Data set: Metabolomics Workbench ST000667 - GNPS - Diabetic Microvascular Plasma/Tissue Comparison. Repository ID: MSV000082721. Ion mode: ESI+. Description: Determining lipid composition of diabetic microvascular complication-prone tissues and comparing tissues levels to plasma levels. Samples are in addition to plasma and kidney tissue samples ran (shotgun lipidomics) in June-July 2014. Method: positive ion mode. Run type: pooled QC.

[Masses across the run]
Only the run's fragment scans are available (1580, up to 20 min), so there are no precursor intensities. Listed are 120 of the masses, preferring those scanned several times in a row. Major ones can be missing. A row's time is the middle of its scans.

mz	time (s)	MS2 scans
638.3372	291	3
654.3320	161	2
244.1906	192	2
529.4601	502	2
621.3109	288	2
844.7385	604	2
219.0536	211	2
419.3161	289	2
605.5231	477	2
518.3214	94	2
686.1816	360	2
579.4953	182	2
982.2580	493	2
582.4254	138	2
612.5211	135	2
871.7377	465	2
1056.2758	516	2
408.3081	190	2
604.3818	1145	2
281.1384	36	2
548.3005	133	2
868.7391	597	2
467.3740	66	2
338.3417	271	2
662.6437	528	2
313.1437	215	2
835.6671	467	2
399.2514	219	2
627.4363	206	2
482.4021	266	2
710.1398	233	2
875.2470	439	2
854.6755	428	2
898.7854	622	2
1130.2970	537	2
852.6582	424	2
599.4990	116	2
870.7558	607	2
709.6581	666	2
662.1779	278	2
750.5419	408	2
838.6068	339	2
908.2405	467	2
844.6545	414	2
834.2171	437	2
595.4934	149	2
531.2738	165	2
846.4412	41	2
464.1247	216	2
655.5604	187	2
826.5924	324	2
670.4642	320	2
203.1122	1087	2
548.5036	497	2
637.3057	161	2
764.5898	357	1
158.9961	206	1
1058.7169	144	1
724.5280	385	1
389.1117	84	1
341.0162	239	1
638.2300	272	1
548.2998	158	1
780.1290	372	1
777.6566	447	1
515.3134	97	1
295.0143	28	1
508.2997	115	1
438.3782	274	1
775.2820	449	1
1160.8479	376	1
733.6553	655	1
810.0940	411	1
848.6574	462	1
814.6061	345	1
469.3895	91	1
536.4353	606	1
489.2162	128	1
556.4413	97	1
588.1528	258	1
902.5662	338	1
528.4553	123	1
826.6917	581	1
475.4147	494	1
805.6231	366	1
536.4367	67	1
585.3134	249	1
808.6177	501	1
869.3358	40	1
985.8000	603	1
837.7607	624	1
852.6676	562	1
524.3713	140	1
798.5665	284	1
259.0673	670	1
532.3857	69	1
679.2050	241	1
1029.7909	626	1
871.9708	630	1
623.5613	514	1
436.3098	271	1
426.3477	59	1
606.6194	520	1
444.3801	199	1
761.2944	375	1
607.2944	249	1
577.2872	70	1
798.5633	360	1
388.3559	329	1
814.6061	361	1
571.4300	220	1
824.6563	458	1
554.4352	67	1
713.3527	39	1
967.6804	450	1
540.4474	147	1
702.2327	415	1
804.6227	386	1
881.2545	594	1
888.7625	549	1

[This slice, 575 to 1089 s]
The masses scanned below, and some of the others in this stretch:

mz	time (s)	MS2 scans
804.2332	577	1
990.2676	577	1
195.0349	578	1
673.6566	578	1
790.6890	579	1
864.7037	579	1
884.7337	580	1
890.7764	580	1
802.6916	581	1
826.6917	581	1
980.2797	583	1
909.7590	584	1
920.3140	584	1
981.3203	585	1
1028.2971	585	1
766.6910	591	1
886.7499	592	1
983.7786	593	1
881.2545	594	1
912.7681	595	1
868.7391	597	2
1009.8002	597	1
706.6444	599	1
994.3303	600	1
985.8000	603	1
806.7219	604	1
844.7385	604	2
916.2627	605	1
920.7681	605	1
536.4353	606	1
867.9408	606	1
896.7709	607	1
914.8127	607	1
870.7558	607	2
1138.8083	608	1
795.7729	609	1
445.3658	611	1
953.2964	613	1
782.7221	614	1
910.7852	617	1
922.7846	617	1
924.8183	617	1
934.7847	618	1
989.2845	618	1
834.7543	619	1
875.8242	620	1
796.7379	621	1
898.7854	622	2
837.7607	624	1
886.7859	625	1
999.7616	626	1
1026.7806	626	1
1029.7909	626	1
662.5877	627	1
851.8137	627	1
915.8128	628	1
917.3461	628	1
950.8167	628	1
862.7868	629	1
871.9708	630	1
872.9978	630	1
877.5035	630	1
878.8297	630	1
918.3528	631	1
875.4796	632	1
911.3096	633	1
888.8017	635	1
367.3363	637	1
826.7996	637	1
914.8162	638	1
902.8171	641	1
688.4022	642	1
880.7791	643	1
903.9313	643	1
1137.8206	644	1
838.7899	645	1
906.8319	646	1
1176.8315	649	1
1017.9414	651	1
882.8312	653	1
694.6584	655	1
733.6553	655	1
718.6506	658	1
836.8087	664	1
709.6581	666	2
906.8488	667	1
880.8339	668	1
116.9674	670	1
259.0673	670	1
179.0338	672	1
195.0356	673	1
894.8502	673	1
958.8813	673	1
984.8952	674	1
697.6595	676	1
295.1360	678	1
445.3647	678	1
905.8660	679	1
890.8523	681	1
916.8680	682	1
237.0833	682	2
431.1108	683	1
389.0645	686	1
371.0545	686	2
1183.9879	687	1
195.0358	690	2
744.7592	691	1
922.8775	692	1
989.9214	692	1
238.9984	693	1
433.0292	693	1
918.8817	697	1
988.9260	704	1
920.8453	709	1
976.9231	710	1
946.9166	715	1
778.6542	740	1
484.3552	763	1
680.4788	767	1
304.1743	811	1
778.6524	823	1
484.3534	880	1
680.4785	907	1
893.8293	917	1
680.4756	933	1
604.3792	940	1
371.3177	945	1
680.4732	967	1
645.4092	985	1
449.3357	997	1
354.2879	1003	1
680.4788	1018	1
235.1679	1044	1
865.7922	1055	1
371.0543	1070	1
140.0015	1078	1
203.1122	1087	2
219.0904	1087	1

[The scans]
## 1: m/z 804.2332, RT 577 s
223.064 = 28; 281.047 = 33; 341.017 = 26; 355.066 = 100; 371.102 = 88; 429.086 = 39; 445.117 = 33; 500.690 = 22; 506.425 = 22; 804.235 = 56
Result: Reads as siloxane background ion.

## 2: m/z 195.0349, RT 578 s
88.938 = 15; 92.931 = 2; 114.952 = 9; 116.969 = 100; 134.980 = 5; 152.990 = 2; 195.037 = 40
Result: Reads as inorganic or metal-containing ion.

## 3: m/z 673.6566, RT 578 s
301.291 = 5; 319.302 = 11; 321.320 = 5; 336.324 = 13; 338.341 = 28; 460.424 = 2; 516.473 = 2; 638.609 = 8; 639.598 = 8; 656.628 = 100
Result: Ranked ion formulas (unconfirmed): C39H85N4O4+ 0.09. Losses from the precursor: NH3 to 656.628.

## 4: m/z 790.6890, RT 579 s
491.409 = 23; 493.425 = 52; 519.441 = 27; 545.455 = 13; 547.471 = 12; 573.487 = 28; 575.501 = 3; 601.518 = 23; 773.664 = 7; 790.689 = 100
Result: [M+NH4]+ of TG 46:3, C49H88O6 (rule-based lipid annotation). Sum composition; the individual chains are not resolved.

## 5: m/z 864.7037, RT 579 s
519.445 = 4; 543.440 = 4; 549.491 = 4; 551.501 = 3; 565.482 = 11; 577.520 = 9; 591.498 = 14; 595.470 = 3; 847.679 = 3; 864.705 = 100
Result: The ion is C55H94NO6+. Likely class: Glycerolipids.

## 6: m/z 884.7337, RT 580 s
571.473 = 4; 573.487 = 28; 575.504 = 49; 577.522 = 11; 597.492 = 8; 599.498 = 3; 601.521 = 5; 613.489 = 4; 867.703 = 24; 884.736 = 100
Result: The ion is C55H98NO7+. Likely class: Glycerolipids.

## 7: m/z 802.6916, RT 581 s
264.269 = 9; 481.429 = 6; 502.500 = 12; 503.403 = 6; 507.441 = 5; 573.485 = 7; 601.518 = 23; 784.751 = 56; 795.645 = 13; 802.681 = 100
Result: Tentative composition C50H92NO6+.

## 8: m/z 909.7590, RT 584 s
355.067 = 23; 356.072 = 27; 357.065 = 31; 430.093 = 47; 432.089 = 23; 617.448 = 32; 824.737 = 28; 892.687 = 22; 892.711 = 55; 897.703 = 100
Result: Tentative composition C57H101N2O6+. Another ion of the same compound would help confirm this.

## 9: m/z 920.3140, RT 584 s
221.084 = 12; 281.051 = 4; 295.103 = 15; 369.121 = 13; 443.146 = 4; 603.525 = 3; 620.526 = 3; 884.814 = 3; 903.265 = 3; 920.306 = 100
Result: Reads as siloxane background ion.

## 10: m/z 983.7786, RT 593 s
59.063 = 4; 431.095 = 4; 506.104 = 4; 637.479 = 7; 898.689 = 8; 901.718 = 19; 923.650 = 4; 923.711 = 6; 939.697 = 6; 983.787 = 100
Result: Tentative composition C63H103N2O6+. Another ion of the same compound would help confirm this.

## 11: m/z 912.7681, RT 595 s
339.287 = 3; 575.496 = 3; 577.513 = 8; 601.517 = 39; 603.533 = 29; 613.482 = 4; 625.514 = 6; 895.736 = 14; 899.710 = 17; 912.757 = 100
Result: Tentative composition C57H102NO7+.

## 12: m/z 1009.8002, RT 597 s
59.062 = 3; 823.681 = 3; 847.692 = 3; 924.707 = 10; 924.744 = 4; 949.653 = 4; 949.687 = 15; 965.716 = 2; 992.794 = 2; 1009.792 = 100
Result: Tentative composition C65H105N2O6+. Another ion of the same compound would help confirm this.

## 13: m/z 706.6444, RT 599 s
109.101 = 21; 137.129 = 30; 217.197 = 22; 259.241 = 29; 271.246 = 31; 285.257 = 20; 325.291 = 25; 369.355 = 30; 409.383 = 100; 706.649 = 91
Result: Fragments with one fitting formula: 109.101 C8H13+.

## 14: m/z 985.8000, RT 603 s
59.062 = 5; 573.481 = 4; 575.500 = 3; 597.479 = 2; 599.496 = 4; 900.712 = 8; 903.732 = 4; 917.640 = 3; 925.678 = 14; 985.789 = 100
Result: Tentative composition C63H105N2O6+. Another ion of the same compound would help confirm this.

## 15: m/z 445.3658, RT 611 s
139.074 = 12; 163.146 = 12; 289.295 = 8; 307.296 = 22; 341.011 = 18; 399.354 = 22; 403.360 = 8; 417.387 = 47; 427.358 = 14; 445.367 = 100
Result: Tentative composition C29H49O3+. A better scan would help confirm this.

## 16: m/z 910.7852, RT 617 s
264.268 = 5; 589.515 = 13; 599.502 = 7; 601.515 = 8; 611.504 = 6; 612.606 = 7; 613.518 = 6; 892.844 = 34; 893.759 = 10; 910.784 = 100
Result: The ion is C58H104NO6+.

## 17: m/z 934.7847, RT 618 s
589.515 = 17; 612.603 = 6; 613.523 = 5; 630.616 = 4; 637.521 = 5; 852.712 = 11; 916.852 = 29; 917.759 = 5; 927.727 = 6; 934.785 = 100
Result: The ion is C60H104NO6+.

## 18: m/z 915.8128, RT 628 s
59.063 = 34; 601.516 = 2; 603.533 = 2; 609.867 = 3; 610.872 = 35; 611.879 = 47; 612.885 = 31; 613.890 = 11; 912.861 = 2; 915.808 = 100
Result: Tentative composition C57H107N2O6+. Another ion of the same compound would help confirm this. Some main peaks are unassigned, so the spectrum may be mixed.

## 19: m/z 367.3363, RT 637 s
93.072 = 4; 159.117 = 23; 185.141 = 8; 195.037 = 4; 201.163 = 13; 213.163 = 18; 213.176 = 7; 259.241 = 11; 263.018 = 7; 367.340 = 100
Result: Ranked ion formulas (unconfirmed): C27H43+ 0.64. Fragments with one fitting formula: 159.117 C12H15+.

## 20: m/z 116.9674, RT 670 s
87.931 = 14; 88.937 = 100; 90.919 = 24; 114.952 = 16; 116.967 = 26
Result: Reads as inorganic or metal-containing ion.

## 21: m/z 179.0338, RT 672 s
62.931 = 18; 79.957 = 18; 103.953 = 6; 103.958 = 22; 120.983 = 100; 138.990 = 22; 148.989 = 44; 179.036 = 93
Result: Reads as inorganic or metal-containing ion.

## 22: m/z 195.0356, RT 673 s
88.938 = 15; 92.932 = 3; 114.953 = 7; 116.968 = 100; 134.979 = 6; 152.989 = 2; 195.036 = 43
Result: Reads as inorganic or metal-containing ion.

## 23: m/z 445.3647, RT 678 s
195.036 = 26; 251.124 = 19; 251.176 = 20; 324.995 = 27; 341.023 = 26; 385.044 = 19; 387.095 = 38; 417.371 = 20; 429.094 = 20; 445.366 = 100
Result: Tentative composition C29H49O3+. This spectrum alone may not be enough to confirm it. Some main peaks are unassigned, so the spectrum may be mixed.

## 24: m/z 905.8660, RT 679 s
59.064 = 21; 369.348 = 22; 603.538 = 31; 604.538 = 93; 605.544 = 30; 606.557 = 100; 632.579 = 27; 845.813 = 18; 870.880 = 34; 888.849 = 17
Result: The ion is C57H113N2O5+. Another ion of the same compound would help confirm this.

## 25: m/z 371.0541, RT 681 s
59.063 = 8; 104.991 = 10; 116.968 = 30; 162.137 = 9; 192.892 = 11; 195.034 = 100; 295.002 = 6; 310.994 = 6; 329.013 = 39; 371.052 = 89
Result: Reads as metal adduct ion.

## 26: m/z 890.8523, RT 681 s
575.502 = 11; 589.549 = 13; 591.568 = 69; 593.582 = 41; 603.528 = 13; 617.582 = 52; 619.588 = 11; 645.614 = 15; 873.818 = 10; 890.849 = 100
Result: Tentative composition C57H112NO5+. Another ion of the same compound would help confirm this.

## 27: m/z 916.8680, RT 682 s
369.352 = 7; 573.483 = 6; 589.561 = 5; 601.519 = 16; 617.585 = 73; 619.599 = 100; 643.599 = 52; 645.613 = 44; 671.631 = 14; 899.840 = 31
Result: Tentative composition C59H114NO5+.

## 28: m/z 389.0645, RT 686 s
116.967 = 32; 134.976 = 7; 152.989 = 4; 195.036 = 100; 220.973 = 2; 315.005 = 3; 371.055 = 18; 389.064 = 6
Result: The ion at 195.036 would be the monomer if this is a proton-bound dimer. Losses from the precursor: H2O to 371.055.

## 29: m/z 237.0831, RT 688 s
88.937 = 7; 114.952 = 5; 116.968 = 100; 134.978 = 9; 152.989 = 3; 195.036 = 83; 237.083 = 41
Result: Reads as inorganic or metal-containing ion.

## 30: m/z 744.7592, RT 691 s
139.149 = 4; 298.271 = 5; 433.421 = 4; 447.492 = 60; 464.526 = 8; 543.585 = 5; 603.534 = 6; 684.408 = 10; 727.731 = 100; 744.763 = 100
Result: C50H98NO2+; most likely C50H94O2 as [M+NH4]+. No structure assigned.
Candidates for C50H94O2 [M+NH4]+, with the chance of each: dotriacontyl (9Z,12Z,15Z)-octadeca-9,12,15-trienoate, CCC=CCC=CCC=CCCCCCCCC(=O)OCCCCCCCCCCCCCCCCCCCCCCCCCCCCCCCC, p=28%; CCC=CCC=CCC=CCCCCCCCC(=O)OCCCCCCCCCCCCCCCCCCCCCCCCCCCCC(C)CC, p=8%; CCC=CCC=CCC=CCCCCCCCC(=O)OCCCCCCCCCCCCCCCCCCCCCCCCCCCCCC(C)C, p=7%; other, p=57%

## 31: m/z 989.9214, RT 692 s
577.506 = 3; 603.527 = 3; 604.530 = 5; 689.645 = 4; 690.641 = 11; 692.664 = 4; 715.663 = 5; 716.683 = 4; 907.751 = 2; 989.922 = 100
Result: Tentative composition C62H121N2O6+. Another ion of the same compound would help confirm this.

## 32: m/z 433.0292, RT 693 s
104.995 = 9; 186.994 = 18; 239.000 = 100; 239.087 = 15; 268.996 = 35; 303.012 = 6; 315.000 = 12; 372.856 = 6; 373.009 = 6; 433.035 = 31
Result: Ranked ion formulas (unconfirmed): C11H16N4NaO9P2+ 0.11.

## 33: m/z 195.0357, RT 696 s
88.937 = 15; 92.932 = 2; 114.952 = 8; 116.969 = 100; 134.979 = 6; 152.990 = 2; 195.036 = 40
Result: Reads as inorganic or metal-containing ion.

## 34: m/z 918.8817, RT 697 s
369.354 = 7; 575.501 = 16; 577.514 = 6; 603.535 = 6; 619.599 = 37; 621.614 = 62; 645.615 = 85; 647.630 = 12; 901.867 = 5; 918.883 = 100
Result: The ion is C59H116NO5+. A better scan would help confirm this.

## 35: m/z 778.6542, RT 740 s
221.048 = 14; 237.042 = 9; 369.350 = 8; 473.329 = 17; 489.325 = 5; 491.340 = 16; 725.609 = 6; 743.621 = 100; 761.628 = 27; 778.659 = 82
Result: Losses from the precursor: NH3 to 761.628, H2O + NH3 to 743.621.

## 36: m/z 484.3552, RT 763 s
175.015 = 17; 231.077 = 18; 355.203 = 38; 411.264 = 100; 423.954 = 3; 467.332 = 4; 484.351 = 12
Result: Ranked ion formulas (unconfirmed): C27H51NO4P+ 0.75; C29H46N3O3+ 0.10.

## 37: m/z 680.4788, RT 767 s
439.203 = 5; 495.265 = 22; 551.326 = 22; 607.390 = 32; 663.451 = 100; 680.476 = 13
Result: Likely Tris(2,4-di-tert-butylphenyl)phosphate, CC(C)(C)c1ccc(OP(=O)(Oc2ccc(C(C)(C)C)cc2C(C)(C)C)Oc2ccc(C(C)(C)C)cc2C(C)(C)C)c(C(C)(C)C)c1 or a close isomer (C42H63O4P, [M+NH4]+). Likely class: Organic phosphoric acids and derivatives.
Candidates for C42H63O4P [M+NH4]+, with the chance of each: Tris(2,4-di-tert-butylphenyl)phosphate, CC(C)(C)c1ccc(OP(=O)(Oc2ccc(C(C)(C)C)cc2C(C)(C)C)Oc2ccc(C(C)(C)C)cc2C(C)(C)C)c(C(C)(C)C)c1, p=36%; tris(3,5-ditert-butylphenyl) phosphate, CC(C)(C)c1cc(OP(=O)(Oc2cc(C(C)(C)C)cc(C(C)(C)C)c2)Oc2cc(C(C)(C)C)cc(C(C)(C)C)c2)cc(C(C)(C)C)c1, p=4%; other, p=60%

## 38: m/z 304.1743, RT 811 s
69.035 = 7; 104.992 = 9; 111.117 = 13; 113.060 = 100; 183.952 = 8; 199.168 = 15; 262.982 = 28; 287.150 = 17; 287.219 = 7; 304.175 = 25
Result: Ranked ion formulas (unconfirmed): C14H26NO6+ 0.25. Fragments with one fitting formula: 111.117 C8H15+.

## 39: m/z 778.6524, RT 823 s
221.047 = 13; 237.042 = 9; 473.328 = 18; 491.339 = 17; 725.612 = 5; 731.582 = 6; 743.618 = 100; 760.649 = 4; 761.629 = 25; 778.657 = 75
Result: Losses from the precursor: NH3 to 761.629, H2O + NH3 to 743.618.

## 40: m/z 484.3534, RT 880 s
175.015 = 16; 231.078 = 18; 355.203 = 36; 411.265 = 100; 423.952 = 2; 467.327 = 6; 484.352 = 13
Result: Ranked ion formulas (unconfirmed): C29H46N3O3+ 0.78. Top candidate: [M+H]+ of C29H45N3O3.

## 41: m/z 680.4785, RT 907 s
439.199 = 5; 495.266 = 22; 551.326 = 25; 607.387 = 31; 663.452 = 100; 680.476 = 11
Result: Likely Tris(2,4-di-tert-butylphenyl)phosphate, CC(C)(C)c1ccc(OP(=O)(Oc2ccc(C(C)(C)C)cc2C(C)(C)C)Oc2ccc(C(C)(C)C)cc2C(C)(C)C)c(C(C)(C)C)c1 or a close isomer (C42H63O4P, [M+NH4]+). Likely class: Organic phosphoric acids and derivatives.
Candidates for C42H63O4P [M+NH4]+, with the chance of each: Tris(2,4-di-tert-butylphenyl)phosphate, CC(C)(C)c1ccc(OP(=O)(Oc2ccc(C(C)(C)C)cc2C(C)(C)C)Oc2ccc(C(C)(C)C)cc2C(C)(C)C)c(C(C)(C)C)c1, p=36%; tris(3,5-ditert-butylphenyl) phosphate, CC(C)(C)c1cc(OP(=O)(Oc2cc(C(C)(C)C)cc(C(C)(C)C)c2)Oc2cc(C(C)(C)C)cc(C(C)(C)C)c2)cc(C(C)(C)C)c1, p=4%; other, p=60%

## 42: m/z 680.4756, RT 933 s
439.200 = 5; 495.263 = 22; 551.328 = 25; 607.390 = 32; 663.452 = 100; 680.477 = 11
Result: Likely Tris(2,4-di-tert-butylphenyl)phosphate, CC(C)(C)c1ccc(OP(=O)(Oc2ccc(C(C)(C)C)cc2C(C)(C)C)Oc2ccc(C(C)(C)C)cc2C(C)(C)C)c(C(C)(C)C)c1 or a close isomer (C42H63O4P, [M+NH4]+). Likely class: Organic phosphoric acids and derivatives.
Candidates for C42H63O4P [M+NH4]+, with the chance of each: Tris(2,4-di-tert-butylphenyl)phosphate, CC(C)(C)c1ccc(OP(=O)(Oc2ccc(C(C)(C)C)cc2C(C)(C)C)Oc2ccc(C(C)(C)C)cc2C(C)(C)C)c(C(C)(C)C)c1, p=36%; tris(3,5-ditert-butylphenyl) phosphate, CC(C)(C)c1cc(OP(=O)(Oc2cc(C(C)(C)C)cc(C(C)(C)C)c2)Oc2cc(C(C)(C)C)cc(C(C)(C)C)c2)cc(C(C)(C)C)c1, p=4%; other, p=60%

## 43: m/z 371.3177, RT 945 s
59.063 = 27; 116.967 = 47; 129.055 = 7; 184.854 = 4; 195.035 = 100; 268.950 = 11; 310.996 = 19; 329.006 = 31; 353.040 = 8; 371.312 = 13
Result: Tentative composition C22H43O4+. This spectrum alone may not be enough to confirm it. Some main peaks are unassigned, so the spectrum may be mixed.

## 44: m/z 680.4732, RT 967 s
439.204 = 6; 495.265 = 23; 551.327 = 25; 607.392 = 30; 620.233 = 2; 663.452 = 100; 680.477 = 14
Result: Ranked ion formulas (unconfirmed): C35H72NO7P2+ 0.13.

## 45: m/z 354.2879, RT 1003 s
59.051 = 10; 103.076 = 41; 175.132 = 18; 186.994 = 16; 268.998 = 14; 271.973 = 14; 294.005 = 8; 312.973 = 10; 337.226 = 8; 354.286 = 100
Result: Fragments with one fitting formula: 103.076 C5H11O2+.

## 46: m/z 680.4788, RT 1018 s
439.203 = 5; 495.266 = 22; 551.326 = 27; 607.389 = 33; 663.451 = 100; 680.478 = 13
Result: Likely Tris(2,4-di-tert-butylphenyl)phosphate, CC(C)(C)c1ccc(OP(=O)(Oc2ccc(C(C)(C)C)cc2C(C)(C)C)Oc2ccc(C(C)(C)C)cc2C(C)(C)C)c(C(C)(C)C)c1 or a close isomer (C42H63O4P, [M+NH4]+). Likely class: Organic phosphoric acids and derivatives.
Candidates for C42H63O4P [M+NH4]+, with the chance of each: Tris(2,4-di-tert-butylphenyl)phosphate, CC(C)(C)c1ccc(OP(=O)(Oc2ccc(C(C)(C)C)cc2C(C)(C)C)Oc2ccc(C(C)(C)C)cc2C(C)(C)C)c(C(C)(C)C)c1, p=36%; tris(3,5-ditert-butylphenyl) phosphate, CC(C)(C)c1cc(OP(=O)(Oc2cc(C(C)(C)C)cc(C(C)(C)C)c2)Oc2cc(C(C)(C)C)cc(C(C)(C)C)c2)cc(C(C)(C)C)c1, p=4%; other, p=60%

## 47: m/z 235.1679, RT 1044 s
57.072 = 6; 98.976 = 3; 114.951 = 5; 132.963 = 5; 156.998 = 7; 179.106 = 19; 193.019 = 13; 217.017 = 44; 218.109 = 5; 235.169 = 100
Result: C15H23O2+; most likely C15H22O2 as [M+H]+. No structure assigned.

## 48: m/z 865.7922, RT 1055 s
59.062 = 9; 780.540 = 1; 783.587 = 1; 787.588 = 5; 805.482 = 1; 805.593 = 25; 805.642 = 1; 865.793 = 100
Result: Tentative composition C53H105N2O6+. Another ion of the same compound would help confirm this.

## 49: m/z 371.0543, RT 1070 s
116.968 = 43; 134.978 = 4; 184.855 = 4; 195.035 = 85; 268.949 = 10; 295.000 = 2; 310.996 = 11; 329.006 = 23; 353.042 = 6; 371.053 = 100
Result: Reads as metal adduct ion.

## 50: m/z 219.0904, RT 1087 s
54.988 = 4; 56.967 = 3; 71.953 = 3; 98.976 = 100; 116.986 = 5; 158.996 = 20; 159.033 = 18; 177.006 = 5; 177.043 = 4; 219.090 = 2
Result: Reads as metal adduct ion.

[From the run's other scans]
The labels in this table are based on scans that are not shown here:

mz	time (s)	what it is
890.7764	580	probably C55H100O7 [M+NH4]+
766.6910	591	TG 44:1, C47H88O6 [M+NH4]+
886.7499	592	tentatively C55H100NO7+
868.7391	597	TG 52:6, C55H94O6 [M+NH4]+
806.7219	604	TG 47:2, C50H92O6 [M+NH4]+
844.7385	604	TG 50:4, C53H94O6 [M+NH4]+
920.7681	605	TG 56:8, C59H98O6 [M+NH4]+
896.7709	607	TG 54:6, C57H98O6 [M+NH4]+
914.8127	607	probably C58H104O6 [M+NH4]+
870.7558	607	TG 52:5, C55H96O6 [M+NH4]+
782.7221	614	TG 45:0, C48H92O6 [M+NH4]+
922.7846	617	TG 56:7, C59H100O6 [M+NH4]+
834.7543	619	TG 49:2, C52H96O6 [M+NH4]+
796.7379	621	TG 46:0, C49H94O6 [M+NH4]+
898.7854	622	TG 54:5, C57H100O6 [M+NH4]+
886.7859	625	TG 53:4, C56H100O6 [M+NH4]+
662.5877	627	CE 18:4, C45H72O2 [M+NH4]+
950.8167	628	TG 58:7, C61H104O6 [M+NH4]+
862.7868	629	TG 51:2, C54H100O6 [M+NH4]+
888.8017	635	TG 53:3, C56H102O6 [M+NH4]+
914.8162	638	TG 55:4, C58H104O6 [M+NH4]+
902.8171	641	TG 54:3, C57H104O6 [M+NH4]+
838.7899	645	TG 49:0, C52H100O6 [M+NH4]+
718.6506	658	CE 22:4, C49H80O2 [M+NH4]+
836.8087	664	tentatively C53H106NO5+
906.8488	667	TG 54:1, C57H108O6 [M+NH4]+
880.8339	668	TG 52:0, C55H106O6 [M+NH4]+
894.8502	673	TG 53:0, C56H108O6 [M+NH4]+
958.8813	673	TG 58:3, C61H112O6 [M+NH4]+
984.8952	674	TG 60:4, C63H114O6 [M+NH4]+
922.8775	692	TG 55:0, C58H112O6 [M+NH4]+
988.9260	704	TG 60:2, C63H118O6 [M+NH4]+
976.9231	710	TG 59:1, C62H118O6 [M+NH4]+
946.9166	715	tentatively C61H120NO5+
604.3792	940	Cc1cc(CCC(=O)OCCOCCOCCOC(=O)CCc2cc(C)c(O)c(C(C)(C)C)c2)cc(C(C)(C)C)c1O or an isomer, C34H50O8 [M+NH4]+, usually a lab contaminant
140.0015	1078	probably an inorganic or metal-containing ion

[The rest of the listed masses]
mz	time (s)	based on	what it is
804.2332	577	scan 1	probably a siloxane background ion
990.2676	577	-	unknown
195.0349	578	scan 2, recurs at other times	probably an inorganic or metal-containing ion (perhaps background, or a peak's tail)
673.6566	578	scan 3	unknown
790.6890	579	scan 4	TG 46:3, C49H88O6 [M+NH4]+
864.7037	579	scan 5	C55H94NO6+
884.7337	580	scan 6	C55H98NO7+
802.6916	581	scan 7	tentatively C50H92NO6+
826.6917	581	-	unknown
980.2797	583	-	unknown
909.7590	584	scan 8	tentatively C57H101N2O6+
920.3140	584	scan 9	probably a siloxane background ion
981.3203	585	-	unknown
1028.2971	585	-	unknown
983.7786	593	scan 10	tentatively C63H103N2O6+
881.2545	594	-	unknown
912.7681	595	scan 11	tentatively C57H102NO7+
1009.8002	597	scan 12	tentatively C65H105N2O6+
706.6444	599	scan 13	unknown
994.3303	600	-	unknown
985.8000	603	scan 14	tentatively C63H105N2O6+
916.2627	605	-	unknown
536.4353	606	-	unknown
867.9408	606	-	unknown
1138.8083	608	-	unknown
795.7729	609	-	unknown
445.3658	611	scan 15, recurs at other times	tentatively C29H49O3+ (perhaps background, or a peak's tail)
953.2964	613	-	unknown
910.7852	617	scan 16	probably C58H104NO6+
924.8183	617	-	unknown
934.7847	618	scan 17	probably C60H104NO6+
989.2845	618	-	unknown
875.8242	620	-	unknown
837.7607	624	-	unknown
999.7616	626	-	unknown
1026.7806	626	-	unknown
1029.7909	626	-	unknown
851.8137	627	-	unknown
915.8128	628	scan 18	tentatively C57H107N2O6+ (the spectrum may be mixed)
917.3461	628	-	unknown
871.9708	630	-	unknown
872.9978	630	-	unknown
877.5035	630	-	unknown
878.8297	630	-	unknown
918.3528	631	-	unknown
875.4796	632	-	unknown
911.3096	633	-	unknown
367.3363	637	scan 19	unknown
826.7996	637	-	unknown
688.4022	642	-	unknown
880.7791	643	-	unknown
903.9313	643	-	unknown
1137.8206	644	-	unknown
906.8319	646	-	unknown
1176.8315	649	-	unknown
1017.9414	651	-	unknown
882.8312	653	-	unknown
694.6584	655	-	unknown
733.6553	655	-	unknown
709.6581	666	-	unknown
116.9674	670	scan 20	probably an inorganic or metal-containing ion
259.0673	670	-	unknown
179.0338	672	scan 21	probably an inorganic or metal-containing ion
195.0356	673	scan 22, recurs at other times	probably an inorganic or metal-containing ion (perhaps background, or a peak's tail)
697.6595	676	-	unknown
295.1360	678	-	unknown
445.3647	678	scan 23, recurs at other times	tentatively C29H49O3+ (the spectrum may be mixed) (perhaps background, or a peak's tail)
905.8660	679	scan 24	probably C57H113N2O5+
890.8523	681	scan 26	tentatively C57H112NO5+
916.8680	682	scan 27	tentatively C59H114NO5+
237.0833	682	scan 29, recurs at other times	probably an inorganic or metal-containing ion (perhaps background, or a peak's tail)
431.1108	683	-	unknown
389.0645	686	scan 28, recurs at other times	unknown (perhaps background, or a peak's tail)
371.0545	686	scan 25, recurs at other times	probably a metal adduct ion (perhaps background, or a peak's tail)
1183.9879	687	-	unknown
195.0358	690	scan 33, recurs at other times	probably an inorganic or metal-containing ion (perhaps background, or a peak's tail)
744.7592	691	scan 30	probably C50H94O2 [M+NH4]+
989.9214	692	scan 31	tentatively C62H121N2O6+
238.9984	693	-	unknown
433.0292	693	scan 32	unknown
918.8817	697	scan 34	probably C59H116NO5+
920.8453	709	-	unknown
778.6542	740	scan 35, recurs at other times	unknown (perhaps background, or a peak's tail)
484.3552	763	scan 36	unknown
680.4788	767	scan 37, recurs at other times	likely Tris(2,4-di-tert-butylphenyl)phosphate or an isomer, C42H63O4P [M+NH4]+, usually a lab contaminant (perhaps background, or a peak's tail)
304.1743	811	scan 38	unknown
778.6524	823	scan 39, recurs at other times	unknown (perhaps background, or a peak's tail)
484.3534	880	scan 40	unknown
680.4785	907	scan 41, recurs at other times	likely Tris(2,4-di-tert-butylphenyl)phosphate or an isomer, C42H63O4P [M+NH4]+, usually a lab contaminant (perhaps background, or a peak's tail)
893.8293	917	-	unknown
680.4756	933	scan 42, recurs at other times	likely Tris(2,4-di-tert-butylphenyl)phosphate or an isomer, C42H63O4P [M+NH4]+, usually a lab contaminant (perhaps background, or a peak's tail)
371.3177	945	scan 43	tentatively C22H43O4+ (the spectrum may be mixed)
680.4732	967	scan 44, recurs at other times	unknown (perhaps background, or a peak's tail)
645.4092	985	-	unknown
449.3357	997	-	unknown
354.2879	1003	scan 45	unknown
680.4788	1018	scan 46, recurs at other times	likely Tris(2,4-di-tert-butylphenyl)phosphate or an isomer, C42H63O4P [M+NH4]+, usually a lab contaminant (perhaps background, or a peak's tail)
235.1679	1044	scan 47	probably C15H22O2 [M+H]+
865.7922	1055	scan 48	tentatively C53H105N2O6+
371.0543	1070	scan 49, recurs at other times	probably a metal adduct ion (perhaps background, or a peak's tail)
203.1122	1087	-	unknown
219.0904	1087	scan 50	probably a metal adduct ion